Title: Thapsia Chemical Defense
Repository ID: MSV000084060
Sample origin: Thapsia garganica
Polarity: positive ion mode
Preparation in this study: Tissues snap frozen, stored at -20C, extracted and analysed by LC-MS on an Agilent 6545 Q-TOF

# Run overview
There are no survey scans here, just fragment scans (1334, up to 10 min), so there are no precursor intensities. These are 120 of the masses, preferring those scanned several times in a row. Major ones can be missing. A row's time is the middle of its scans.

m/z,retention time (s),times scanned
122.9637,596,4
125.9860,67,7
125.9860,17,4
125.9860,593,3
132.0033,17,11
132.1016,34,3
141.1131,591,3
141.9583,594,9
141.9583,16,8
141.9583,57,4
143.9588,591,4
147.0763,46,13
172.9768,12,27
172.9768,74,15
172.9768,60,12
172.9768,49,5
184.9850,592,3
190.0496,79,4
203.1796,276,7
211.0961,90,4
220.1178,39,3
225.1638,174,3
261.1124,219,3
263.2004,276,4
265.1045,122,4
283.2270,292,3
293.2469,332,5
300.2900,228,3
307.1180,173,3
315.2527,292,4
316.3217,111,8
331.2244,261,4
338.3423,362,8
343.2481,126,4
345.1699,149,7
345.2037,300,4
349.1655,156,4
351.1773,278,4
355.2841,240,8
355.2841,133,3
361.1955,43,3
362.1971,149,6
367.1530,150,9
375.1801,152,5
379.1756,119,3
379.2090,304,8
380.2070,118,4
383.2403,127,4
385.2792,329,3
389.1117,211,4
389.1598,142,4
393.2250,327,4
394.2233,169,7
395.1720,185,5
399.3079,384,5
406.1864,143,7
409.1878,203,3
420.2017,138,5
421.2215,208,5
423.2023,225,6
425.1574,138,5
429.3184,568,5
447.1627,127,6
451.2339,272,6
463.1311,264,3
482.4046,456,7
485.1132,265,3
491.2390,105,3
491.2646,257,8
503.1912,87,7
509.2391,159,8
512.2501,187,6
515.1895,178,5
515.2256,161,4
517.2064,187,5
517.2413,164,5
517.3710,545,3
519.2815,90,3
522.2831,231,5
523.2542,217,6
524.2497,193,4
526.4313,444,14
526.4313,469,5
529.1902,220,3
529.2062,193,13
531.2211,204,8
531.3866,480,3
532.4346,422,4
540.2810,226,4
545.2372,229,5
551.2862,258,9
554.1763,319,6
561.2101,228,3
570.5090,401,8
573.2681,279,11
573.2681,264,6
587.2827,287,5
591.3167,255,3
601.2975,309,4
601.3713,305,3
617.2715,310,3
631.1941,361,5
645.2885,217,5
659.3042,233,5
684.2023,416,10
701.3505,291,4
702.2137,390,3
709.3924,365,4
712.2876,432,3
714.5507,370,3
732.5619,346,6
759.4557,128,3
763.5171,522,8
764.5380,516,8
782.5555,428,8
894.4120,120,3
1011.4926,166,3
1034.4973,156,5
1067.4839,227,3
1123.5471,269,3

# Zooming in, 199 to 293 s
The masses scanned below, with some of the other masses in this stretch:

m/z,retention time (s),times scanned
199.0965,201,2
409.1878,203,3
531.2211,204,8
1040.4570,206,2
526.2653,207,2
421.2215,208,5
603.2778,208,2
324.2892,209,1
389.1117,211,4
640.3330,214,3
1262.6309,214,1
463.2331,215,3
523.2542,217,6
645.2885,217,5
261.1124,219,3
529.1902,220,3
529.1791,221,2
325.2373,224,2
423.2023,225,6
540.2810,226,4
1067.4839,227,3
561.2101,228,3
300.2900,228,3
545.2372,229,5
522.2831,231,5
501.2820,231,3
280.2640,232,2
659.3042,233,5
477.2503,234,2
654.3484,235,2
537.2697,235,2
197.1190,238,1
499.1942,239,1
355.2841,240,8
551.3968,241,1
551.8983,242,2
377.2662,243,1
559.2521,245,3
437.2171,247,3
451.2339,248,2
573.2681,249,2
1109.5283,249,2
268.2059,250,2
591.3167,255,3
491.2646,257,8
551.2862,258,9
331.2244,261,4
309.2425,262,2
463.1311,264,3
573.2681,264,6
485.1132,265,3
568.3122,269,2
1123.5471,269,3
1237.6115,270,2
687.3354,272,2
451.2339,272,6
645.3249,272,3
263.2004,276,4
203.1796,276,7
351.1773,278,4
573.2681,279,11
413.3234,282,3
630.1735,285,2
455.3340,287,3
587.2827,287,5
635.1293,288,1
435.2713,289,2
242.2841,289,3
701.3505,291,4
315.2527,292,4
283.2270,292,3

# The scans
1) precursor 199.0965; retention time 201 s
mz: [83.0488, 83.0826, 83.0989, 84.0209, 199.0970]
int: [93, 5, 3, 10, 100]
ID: The ion is C10H15O4+. (p = 0.96).
Fragment ions: 199.0970 C10H15O4+ (precursor); 83.0488 C5H7O+
Candidates for C10H14O4 [M+H]+, with the chance of each: COC(=O)C1C(O)=CC(=O)CC1(C)C, p=12%; other, p=88%

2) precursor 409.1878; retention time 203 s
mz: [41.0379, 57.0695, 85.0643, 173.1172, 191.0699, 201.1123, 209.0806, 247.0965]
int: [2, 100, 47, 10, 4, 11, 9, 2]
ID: Ion formula probably C21H29O8+. (p = 0.51).
Fragment ions: 209.0806 C11H13O4+; 201.1123 C10H17O4+; 191.0699 C11H11O3+; 173.1172 C9H17O3+; 85.0643 C5H9O+; 57.0695 C4H9+

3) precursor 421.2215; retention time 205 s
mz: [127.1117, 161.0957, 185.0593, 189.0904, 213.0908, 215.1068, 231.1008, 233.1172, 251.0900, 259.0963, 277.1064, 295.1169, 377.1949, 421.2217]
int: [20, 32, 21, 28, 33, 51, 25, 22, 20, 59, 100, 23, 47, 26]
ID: Ion formula probably C23H33O7+. (p = 0.59).
Fragment ions: 421.2217 C23H33O7+ (precursor); 377.1949 C21H29O6+; 295.1169 C15H19O6+; 277.1064 C15H17O5+; 259.0963 C15H15O4+; 251.0900 C13H15O5+; 233.1172 C14H17O3+; 231.1008 C14H15O3+; 215.1068 C14H15O2+; 213.0908 C14H13O2+; 189.0904 C12H13O2+; 185.0593 C12H9O2+; 161.0957 C11H13O+; 127.1117 C8H15O+

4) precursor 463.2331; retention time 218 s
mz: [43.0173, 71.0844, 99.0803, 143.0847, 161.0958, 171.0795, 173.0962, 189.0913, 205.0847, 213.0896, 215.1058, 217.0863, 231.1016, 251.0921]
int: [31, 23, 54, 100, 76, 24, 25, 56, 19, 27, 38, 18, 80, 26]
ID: Ion formula probably C25H35O8+. A better scan would help confirm this. (p = 0.81).
Fragment ions: 231.1016 C14H15O3+; 215.1058 C14H15O2+; 213.0896 C14H13O2+; 205.0847 C12H13O3+; 173.0962 C12H13O+; 171.0795 C12H11O+; 161.0958 C11H13O+; 143.0847 C11H11+; 99.0803 C6H11O+; 71.0844 C5H11+; 43.0173 C2H3O+

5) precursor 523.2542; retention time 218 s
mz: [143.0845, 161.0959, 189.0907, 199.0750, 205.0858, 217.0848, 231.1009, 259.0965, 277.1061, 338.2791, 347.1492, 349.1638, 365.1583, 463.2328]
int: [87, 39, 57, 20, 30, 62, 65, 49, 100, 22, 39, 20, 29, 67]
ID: Ion C27H39O10+, likely [M+H]+ of C27H38O10; structure open. (p = 0.71).
Fragment ions: 463.2328 C25H35O8+; 365.1583 C19H25O7+; 349.1638 C19H25O6+; 347.1492 C19H23O6+; 277.1061 C15H17O5+; 259.0965 C15H15O4+; 231.1009 C14H15O3+; 217.0848 C13H13O3+; 205.0858 C12H13O3+; 199.0750 C13H11O2+; 189.0907 C12H13O2+; 161.0959 C11H13O+; 143.0845 C11H11+

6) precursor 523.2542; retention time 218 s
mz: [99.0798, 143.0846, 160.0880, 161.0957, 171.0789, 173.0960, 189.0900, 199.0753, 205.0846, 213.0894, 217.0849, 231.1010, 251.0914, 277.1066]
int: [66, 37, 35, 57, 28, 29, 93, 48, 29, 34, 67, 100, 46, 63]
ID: Ion formula probably C27H39O10+. (p = 0.72).
Fragment ions: 277.1066 C15H17O5+; 251.0914 C13H15O5+; 231.1010 C14H15O3+; 217.0849 C13H13O3+; 213.0894 C14H13O2+; 205.0846 C12H13O3+; 199.0753 C13H11O2+; 189.0900 C12H13O2+; 173.0960 C12H13O+; 171.0789 C12H11O+; 161.0957 C11H13O+; 160.0880 C11H12O+•; 143.0846 C11H11+; 99.0798 C6H11O+

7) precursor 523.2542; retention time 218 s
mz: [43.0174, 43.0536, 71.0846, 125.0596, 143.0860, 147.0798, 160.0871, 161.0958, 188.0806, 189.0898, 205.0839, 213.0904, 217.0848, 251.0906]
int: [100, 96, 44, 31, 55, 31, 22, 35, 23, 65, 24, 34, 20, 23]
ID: Ion formula probably C27H39O10+. (p = 0.80).
Fragment ions: 251.0906 C13H15O5+; 217.0848 C13H13O3+; 213.0904 C14H13O2+; 205.0839 C12H13O3+; 189.0898 C12H13O2+; 161.0958 C11H13O+; 160.0871 C11H12O+•; 147.0798 C10H11O+; 125.0596 C7H9O2+; 71.0846 C5H11+; 43.0536 C3H7+; 43.0174 C2H3O+

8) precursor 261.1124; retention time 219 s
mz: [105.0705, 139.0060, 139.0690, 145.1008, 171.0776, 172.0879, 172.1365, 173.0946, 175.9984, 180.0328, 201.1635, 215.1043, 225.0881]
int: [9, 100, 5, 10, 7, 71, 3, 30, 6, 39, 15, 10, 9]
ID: Ion formula probably C15H17O4+. A better scan would help confirm this. Much of the strong signal is not assigned to this ion.

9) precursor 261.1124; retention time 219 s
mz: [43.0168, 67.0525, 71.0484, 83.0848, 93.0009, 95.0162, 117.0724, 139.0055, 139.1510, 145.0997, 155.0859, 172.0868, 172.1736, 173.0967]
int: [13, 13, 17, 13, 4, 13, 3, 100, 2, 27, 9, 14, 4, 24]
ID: The ion is C15H17O4+. A better scan would help confirm this. Much of the strong signal is not assigned to this ion.

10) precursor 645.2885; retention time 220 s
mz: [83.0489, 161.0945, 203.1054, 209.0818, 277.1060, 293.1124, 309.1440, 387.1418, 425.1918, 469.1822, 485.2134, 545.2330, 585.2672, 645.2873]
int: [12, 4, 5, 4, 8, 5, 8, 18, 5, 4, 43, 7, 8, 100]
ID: Ion formula probably C32H46NaO12+. (p = 0.55).
Fragment ions: 645.2873 C32H46NaO12+ (precursor); 469.1822 C24H30NaO8+; 309.1440 C18H22NaO3+; 293.1124 C17H18NaO3+; 277.1060 C15H17O5+; 203.1054 C13H15O2+; 161.0945 C11H13O+; 83.0489 C5H7O+
Candidates for C32H46O12 [M+Na]+, with the chance of each: thapsigargicin, CC=C(C)C(=O)OC1C(C)=C2C(C1OC(=O)CCCCC)C(C)(OC(C)=O)CC(OC(=O)CCC)C1(O)C2OC(=O)C1(C)O, p=14%; Thapsitranstagin, CC=C(C)C(=O)OC1C(C)=C2C(C1OC(=O)CC(C)C)C(C)(OC(C)=O)CC(OC(=O)C(C)CC)C1(O)C2OC(=O)C1(C)O, p=4%; other, p=82%

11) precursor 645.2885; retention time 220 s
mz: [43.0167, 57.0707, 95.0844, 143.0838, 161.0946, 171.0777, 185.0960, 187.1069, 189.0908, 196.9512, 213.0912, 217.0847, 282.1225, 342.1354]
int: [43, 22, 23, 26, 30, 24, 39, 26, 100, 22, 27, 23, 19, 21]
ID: Ion C32H46NaO12+, likely [M+Na]+ of C32H46O12; structure open. Another ion of the same compound would help confirm this. (p = 0.82).
Fragment ions: 217.0847 C13H13O3+; 213.0912 C14H13O2+; 189.0908 C12H13O2+; 185.0960 C13H13O+; 171.0777 C10H12NaO+; 161.0946 C11H13O+; 95.0844 C7H11+; 43.0167 C2H3O+

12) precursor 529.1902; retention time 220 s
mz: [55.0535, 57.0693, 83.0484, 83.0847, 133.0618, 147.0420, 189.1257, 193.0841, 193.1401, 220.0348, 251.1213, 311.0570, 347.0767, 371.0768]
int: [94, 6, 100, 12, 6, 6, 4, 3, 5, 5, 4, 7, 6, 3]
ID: Fragments with one fitting formula: 83.0847 C6H11+, 57.0693 C4H9+, 55.0535 C4H7+.

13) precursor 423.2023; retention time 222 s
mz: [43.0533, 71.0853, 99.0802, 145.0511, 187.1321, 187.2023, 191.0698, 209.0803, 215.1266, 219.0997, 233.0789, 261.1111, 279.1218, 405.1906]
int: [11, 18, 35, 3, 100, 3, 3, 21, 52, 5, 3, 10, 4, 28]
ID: Ion formula probably C22H31O8+. A better scan would help confirm this. (p = 0.60).
Fragment ions: 405.1906 C22H29O7+; 279.1218 C15H19O5+; 261.1111 C15H17O4+; 219.0997 C13H15O3+; 215.1266 C11H19O4+; 209.0803 C11H13O4+; 187.1321 C10H19O3+; 99.0802 C6H11O+; 71.0853 C5H11+; 43.0533 C3H7+

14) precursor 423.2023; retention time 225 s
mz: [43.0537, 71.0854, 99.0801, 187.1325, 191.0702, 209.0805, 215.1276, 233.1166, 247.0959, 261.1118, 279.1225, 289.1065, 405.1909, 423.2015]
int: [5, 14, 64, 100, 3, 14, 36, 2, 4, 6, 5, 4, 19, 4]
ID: Ion formula probably C22H31O8+. A better scan would help confirm this. (p = 0.74).
Fragment ions: 423.2015 C22H31O8+ (precursor); 405.1909 C22H29O7+; 279.1225 C15H19O5+; 261.1118 C15H17O4+; 215.1276 C11H19O4+; 209.0805 C11H13O4+; 187.1325 C10H19O3+; 99.0801 C6H11O+; 71.0854 C5H11+; 43.0537 C3H7+

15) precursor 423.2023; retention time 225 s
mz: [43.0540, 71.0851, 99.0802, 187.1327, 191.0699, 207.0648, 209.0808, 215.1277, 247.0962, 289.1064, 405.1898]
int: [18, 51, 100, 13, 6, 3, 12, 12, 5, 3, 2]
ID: Ion formula probably C22H31O8+. A better scan would help confirm this. (p = 0.74).
Fragment ions: 247.0962 C14H15O4+; 215.1277 C11H19O4+; 209.0808 C11H13O4+; 191.0699 C11H11O3+; 187.1327 C10H19O3+; 99.0802 C6H11O+; 71.0851 C5H11+; 43.0540 C3H7+

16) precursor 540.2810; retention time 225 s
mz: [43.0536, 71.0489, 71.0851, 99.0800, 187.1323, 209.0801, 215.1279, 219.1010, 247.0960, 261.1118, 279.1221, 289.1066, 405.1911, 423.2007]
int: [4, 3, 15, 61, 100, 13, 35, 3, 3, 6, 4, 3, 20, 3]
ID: Ion C27H42NO10+, likely [M+NH4]+ of C27H38O10; structure open. (p = 0.89). Class: Benzodioxoles.
Fragment ions: 261.1118 C15H17O4+; 215.1279 C11H19O4+; 209.0801 C11H13O4+; 187.1323 C10H19O3+; 99.0800 C6H11O+; 71.0851 C5H11+
Candidates for C27H38O10 [M+NH4]+, with the chance of each: Neohelmanthicin C, CC=C(C)C(=O)OC(c1cc(OC)c2c(c1)OCO2)C(C)OC(=O)C(C)(O)C(C)OC(=O)CCCCC, p=48%; other, p=52%

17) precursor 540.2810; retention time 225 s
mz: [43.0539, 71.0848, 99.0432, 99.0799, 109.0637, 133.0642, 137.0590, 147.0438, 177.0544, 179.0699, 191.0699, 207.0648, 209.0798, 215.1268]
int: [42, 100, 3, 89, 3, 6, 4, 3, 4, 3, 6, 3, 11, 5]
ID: Tentatively Neohelmanthicin C, CC=C(C)C(=O)OC(c1cc(OC)c2c(c1)OCO2)C(C)OC(=O)C(C)(O)C(C)OC(=O)CCCCC or a related isomer (C27H38O10, [M+NH4]+). (p = 0.51). Class: Benzodioxoles.
Fragment ions: 215.1268 C11H19O4+; 209.0798 C11H13O4+; 191.0699 C11H11O3+; 177.0544 C10H9O3+; 133.0642 C9H9O+; 99.0799 C6H11O+; 71.0848 C5H11+; 43.0539 C3H7+
Candidates for C27H38O10 [M+NH4]+, with the chance of each: Neohelmanthicin C, CC=C(C)C(=O)OC(c1cc(OC)c2c(c1)OCO2)C(C)OC(=O)C(C)(O)C(C)OC(=O)CCCCC, p=33%; other, p=67%

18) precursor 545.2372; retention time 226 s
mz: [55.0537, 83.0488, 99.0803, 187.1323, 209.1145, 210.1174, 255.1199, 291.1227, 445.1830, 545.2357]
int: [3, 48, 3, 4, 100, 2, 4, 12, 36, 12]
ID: Elutes with scan 17, and the two masses fit one molecule, C27H38O10, as [M+NH4]+ there and [M+Na]+ here. [M+Na]+ of C27H38O10, probably Neohelmanthicin C, CC=C(C)C(=O)OC(c1cc(OC)c2c(c1)OCO2)C(C)OC(=O)C(C)(O)C(C)OC(=O)CCCCC. (p = 0.73). Class: Benzodioxoles.
Fragment ions: 545.2357 C27H38NaO10+ (precursor); 291.1227 C16H19O5+ from *C(C)C(OC(=O)C(C)=CC)c1cc(OC)c2c(c1)OCO2; 209.1145 C10H18NaO3+; 83.0488 C5H7O+ from *C(=O)C(C)=CC
Candidates for C27H38O10 [M+Na]+, with the chance of each: Neohelmanthicin C, CC=C(C)C(=O)OC(c1cc(OC)c2c(c1)OCO2)C(C)OC(=O)C(C)(O)C(C)OC(=O)CCCCC, p=73%; other, p=27%

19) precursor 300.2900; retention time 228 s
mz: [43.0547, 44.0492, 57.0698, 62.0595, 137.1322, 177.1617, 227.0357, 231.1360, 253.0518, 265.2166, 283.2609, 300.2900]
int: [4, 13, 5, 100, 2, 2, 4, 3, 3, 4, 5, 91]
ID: [M+H]+, C18H37NO2, CCCCCCCCCCCCCCCC(=O)NCCO, Palmitoylethanolamide [level 2] Branching and double-bond position are not determined by this spectrum.
Fragment ions: 300.2900 C18H38NO2+ (precursor); 283.2609 C18H35O2+; 62.0595 C2H8NO+; 57.0698 C4H9+; 44.0492 C2H6N+

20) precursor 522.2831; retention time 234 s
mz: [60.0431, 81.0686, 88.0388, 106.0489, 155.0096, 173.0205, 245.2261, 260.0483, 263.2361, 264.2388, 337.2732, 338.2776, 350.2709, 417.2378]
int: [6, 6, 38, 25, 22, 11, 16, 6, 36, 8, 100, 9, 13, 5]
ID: A weak lead: LPS 18:2, C24H44NO9P, [M+H]+. (p = 0.63).
Fragment ions: 417.2378 C21H38O6P+; 337.2732 C21H37O3+; 263.2361 C18H31O+; 245.2261 C18H29+; 173.0205 C3H10O6P+; 155.0096 C3H8O5P+; 106.0489 C3H8NO3+; 88.0388 C3H6NO2+; 81.0686 C6H9+

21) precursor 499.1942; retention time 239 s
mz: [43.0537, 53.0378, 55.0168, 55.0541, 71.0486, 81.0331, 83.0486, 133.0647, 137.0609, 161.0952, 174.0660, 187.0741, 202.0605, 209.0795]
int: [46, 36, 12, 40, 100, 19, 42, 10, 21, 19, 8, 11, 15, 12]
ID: Fragments with one fitting formula: 55.0541 C4H7+, 55.0168 C3H3O+, 53.0378 C4H5+, 43.0537 C3H7+.

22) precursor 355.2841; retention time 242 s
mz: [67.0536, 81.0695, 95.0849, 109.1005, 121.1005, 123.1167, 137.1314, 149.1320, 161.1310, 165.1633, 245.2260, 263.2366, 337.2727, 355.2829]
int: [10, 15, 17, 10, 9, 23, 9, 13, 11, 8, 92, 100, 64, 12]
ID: MG 18:2, C21H38O4, [M+H]+ (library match).
Fragment ions: 355.2829 C21H39O4+ (precursor); 337.2727 C21H37O3+; 263.2366 C18H31O+; 245.2260 C18H29+; 165.1633 C12H21+; 161.1310 C12H17+; 149.1320 C11H17+; 137.1314 C10H17+; 123.1167 C9H15+; 121.1005 C9H13+; 109.1005 C8H13+; 95.0849 C7H11+; 81.0695 C6H9+

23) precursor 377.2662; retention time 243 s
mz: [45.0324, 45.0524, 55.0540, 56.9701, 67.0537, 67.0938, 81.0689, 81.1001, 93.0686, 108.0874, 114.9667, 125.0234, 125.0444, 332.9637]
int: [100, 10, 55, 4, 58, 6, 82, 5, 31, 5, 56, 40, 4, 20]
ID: Appears at about the same time as scan 22, and together they fit one molecule, C21H38O4, as [M+H]+ there and [M+Na]+ here. Lipid MG 18:2 (C21H38O4, [M+Na]+); chains and positions are not fixed. Another ion of the same compound would help confirm this. (p = 0.91).
Fragment ions: 125.0234 C6H5O3+; 93.0686 C7H9+; 81.0689 C6H9+; 67.0537 C5H7+; 55.0540 C4H7+; 45.0324 C2H5O+

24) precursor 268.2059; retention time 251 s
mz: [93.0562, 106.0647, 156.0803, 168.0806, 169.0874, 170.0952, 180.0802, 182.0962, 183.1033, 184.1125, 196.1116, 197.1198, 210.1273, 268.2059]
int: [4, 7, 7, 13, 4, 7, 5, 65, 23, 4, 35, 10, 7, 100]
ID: Ion C19H26N+, likely [M+H]+ of C19H25N; structure open. (p = 0.85).
Fragment ions: 268.2059 C19H26N+ (precursor); 210.1273 C15H16N+; 197.1198 C14H15N+•; 196.1116 C14H14N+; 183.1033 C13H13N+•; 182.0962 C13H12N+; 170.0952 C12H12N+; 168.0806 C12H10N+; 156.0803 C11H10N+; 106.0647 C7H8N+

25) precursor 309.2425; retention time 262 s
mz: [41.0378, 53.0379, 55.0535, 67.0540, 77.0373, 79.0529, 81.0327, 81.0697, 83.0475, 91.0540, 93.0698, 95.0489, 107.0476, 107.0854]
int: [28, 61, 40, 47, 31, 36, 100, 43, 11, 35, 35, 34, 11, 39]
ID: Ion C19H33O3+, likely [M+H]+ of C19H32O3; structure open. (p = 0.95).
Fragment ions: 107.0854 C8H11+; 95.0489 C6H7O+; 93.0698 C7H9+; 91.0540 C7H7+; 81.0697 C6H9+; 81.0327 C5H5O+; 79.0529 C6H7+; 77.0373 C6H5+; 67.0540 C5H7+; 55.0535 C4H7+; 53.0379 C4H5+; 41.0378 C3H5+

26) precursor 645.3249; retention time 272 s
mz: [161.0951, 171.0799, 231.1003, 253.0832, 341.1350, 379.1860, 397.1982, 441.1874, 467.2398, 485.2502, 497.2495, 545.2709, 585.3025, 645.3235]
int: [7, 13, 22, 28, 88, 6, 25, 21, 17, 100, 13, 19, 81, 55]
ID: Ion C33H50NaO11+, likely [M+Na]+ of C33H50O11; structure open. (p = 0.98). Class: Carboxylic acids and derivatives.
Fragment ions: 645.3235 C33H50NaO11+ (precursor); 497.2495 C27H38NaO7+; 467.2398 C26H36NaO6+; 441.1874 C23H30NaO7+; 379.1860 C22H28NaO4+; 253.0832 C14H14NaO3+; 231.1003 C14H15O3+; 171.0799 C12H11O+; 161.0951 C11H13O+
Candidates for C33H50O11 [M+Na]+, with the chance of each: CC=C(C)C(=O)OC1C(C)=C2C(C1OC(=O)CCCCCCC)C(C)(OC(C)=O)CC(OC(=O)CCC)C1(O)CC(O)OC21 (in silico), p=6%; CC=C(C)C(=O)OC1C(C)=C2C(C1OC(=O)CCCCCCC)C(C)(OC(C)=O)CC(OC(=O)CCC)C1(O)C(O)COC21 (in silico), p=4%; other, p=90%

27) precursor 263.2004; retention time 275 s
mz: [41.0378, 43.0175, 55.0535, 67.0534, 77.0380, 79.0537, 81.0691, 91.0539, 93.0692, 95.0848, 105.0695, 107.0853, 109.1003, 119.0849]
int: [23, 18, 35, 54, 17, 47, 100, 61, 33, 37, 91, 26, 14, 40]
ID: The ion is C17H27O2+. (p = 1.00).
Fragment ions: 119.0849 C9H11+; 109.1003 C8H13+; 107.0853 C8H11+; 105.0695 C8H9+; 95.0848 C7H11+; 93.0692 C7H9+; 91.0539 C7H7+; 81.0691 C6H9+; 79.0537 C6H7+; 77.0380 C6H5+; 67.0534 C5H7+; 55.0535 C4H7+; 43.0175 C2H3O+; 41.0378 C3H5+

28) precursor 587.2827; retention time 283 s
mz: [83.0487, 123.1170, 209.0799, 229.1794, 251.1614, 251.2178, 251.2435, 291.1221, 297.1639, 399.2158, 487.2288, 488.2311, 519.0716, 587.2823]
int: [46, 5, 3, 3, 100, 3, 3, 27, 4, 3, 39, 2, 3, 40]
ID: Ion C30H44NaO10+, likely [M+Na]+ of C30H44O10; structure open. (p = 0.97). Class: Benzodioxoles.
Fragment ions: 587.2823 C30H44NaO10+ (precursor); 291.1221 C16H19O5+; 251.1614 C13H24NaO3+; 123.1170 C9H15+; 83.0487 C5H7O+

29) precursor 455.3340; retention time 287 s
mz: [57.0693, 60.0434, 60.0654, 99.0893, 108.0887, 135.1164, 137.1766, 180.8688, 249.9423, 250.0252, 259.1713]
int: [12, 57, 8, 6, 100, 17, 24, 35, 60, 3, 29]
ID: Fragments with one fitting formula: 135.1164 C10H15+, 60.0434 C2H6NO+, 57.0693 C4H9+.

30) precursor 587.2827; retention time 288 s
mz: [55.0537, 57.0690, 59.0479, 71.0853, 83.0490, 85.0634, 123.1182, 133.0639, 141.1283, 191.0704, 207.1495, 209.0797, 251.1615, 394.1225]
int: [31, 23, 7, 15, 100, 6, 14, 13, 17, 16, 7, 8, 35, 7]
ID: Ion C30H44NaO10+, likely [M+Na]+ of C30H44O10; structure open. (p = 0.87).
Fragment ions: 209.0797 C11H13O4+; 191.0704 C11H11O3+; 133.0639 C9H9O+; 85.0634 C5H9O+; 83.0490 C5H7O+; 71.0853 C5H11+; 59.0479 C3H7O+; 57.0690 C4H9+; 55.0537 C4H7+
Candidates for C30H44O10 [M+Na]+, with the chance of each: CC=C(C)C(=O)OC(c1cc(OC)c2c(c1)OCO2)C(C)OC(=O)C(C)(O)C(C)OC(=O)CCCCCCCC (in silico), p=15%; other, p=85%

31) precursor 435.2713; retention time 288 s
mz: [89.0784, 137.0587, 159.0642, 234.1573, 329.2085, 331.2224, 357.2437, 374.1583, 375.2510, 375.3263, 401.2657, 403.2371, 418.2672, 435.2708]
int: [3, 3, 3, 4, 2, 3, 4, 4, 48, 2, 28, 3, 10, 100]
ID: Ion formula probably C23H40NaO6+. A better scan would help confirm this. (p = 0.79).
Fragment ions: 435.2708 C23H40NaO6+ (precursor); 418.2672 C23H39NaO5+•; 331.2224 C19H32NaO3+; 159.0642 C7H11O4+; 137.0587 C8H9O2+

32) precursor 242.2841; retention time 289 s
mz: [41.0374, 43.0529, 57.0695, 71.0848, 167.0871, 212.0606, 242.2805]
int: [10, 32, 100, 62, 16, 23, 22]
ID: The ion is C16H36N+. (p = 0.98). Class: Organonitrogen compounds. A better scan would help confirm this.
Fragment ions: 242.2805 C16H36N+ (precursor); 71.0848 C5H11+; 57.0695 C4H9+

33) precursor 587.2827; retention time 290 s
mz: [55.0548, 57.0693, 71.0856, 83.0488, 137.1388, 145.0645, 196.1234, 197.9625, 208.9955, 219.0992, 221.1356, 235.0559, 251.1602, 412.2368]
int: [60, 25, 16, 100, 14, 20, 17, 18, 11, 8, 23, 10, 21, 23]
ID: Ion formula probably C30H44NaO10+. (p = 0.74).
Fragment ions: 251.1602 C13H24NaO3+; 235.0559 C10H12NaO5+; 219.0992 C11H16NaO3+; 196.1234 C15H16+•; 145.0645 C10H9O+; 83.0488 C5H7O+; 71.0856 C5H11+; 57.0693 C4H9+; 55.0548 C4H7+

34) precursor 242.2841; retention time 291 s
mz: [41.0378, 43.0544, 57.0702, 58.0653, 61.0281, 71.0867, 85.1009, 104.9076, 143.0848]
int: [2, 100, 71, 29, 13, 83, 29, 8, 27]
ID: The ion is C16H36N+. (p = 1.00).
Fragment ions: 85.1009 C6H13+; 58.0653 C3H8N+; 57.0702 C4H9+; 43.0544 C3H7+

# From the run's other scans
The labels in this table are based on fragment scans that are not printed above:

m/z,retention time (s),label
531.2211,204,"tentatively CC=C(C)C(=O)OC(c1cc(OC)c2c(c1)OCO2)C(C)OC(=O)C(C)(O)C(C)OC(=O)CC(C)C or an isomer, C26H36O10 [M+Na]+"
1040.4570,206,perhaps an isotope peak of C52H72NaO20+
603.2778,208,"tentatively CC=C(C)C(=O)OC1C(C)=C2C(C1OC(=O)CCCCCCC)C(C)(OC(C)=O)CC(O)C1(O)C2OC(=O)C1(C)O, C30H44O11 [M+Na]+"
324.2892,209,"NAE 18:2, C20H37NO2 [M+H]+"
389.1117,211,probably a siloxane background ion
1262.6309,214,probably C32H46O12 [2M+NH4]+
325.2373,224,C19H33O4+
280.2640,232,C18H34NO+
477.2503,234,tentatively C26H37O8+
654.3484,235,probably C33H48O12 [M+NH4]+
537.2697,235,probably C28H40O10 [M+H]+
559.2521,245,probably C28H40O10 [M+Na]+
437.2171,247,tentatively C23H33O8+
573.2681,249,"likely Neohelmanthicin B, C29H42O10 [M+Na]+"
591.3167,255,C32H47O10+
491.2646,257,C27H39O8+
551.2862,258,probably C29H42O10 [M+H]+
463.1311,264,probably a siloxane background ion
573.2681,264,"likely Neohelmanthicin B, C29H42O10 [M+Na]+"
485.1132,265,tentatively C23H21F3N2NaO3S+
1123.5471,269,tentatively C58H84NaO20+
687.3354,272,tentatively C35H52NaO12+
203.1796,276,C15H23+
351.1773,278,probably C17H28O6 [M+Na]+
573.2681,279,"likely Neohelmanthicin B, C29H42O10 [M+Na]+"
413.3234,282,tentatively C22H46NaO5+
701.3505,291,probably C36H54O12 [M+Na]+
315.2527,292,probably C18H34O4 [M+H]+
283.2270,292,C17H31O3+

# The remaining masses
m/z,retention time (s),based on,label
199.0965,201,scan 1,C10H15O4+
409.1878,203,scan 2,tentatively C21H29O8+
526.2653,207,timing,probably [M+NH4]+ of the molecule that gives 531.2211 (C26H36O10)
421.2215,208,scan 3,tentatively C23H33O7+
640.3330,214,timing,probably [M+NH4]+ of the molecule that gives 645.2885 (C32H46O12)
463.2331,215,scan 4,tentatively C25H35O8+
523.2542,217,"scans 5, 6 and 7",probably C27H38O10 [M+H]+
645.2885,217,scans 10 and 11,probably C32H46O12 [M+Na]+
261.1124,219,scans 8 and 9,tentatively C15H17O4+ (the spectrum may be mixed)
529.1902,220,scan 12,no label
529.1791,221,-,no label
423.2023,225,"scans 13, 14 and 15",tentatively C22H31O8+
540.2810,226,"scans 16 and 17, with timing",probably [M+NH4]+ of the molecule that gives 545.2372 (likely Neohelmanthicin C)
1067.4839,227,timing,probably [2M+Na]+ of the molecule that gives 545.2372 (likely Neohelmanthicin C)
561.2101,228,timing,probably [M+K]+ of the molecule that gives 545.2372 (likely Neohelmanthicin C)
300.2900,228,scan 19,"putatively Palmitoylethanolamide or an isomer, C18H37NO2 [M+H]+"
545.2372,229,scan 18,"likely Neohelmanthicin C, C27H38O10 [M+Na]+"
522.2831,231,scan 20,"tentatively LPS 18:2, C24H44NO9P [M+H]+"
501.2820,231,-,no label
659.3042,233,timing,probably [M+Na]+ of the molecule that gives 654.3484 (C33H48O12)
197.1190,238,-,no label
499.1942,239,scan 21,no label
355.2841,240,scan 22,"putatively MG 18:2, C21H38O4 [M+H]+"
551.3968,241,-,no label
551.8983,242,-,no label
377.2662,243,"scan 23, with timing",probably [M+Na]+ of the molecule that gives 355.2841 (putatively MG 18:2)
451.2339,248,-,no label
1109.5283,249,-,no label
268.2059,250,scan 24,probably C19H25N [M+H]+
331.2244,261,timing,probably [M+Na]+ of the molecule that gives 309.2425 (C19H32O3)
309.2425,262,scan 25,probably C19H32O3 [M+H]+
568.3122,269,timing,probably [M+NH4]+ of the molecule that gives 573.2681 (likely Neohelmanthicin B)
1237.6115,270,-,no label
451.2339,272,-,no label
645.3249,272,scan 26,probably C33H50O11 [M+Na]+
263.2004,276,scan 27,C17H27O2+
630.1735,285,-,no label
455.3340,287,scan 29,no label
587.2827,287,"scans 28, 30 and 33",probably C30H44O10 [M+Na]+
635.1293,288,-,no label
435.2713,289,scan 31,tentatively C23H40NaO6+
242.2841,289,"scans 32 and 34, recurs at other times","probably C16H36N+ (perhaps background, or a peak's tail)"

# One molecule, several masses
- At 204 s, 2 masses probably come from one molecule, tentatively CC=C(C)C(=O)OC(c1cc(OC)c2c(c1)OCO2)C(C)OC(=O)C(C)(O)C(C)OC(=O)CC(C)C or an isomer (C26H36O10): 531.2211 [M+Na]+ and 526.2653 [M+NH4]+.
- At 217 s, 2 masses probably come from one molecule, C32H46O12: 645.2885 [M+Na]+ and 640.3330 [M+NH4]+.
- At 229 s, 4 masses probably come from one molecule, likely Neohelmanthicin C (C27H38O10): 545.2372 [M+Na]+, 540.2810 [M+NH4]+, 561.2101 [M+K]+ and 1067.4839 [2M+Na]+.
- At 235 s, 2 masses probably come from one molecule, C33H48O12: 654.3484 [M+NH4]+ and 659.3042 [M+Na]+.
- At 240 s, 2 masses probably come from one molecule, putatively MG 18:2 (C21H38O4): 355.2841 [M+H]+ and 377.2662 [M+Na]+.
- At 262 s, 2 masses probably come from one molecule, C19H32O3: 309.2425 [M+H]+ and 331.2244 [M+Na]+.
- At 264 s, 2 masses probably come from one molecule, likely Neohelmanthicin B (C29H42O10): 573.2681 [M+Na]+ and 568.3122 [M+NH4]+.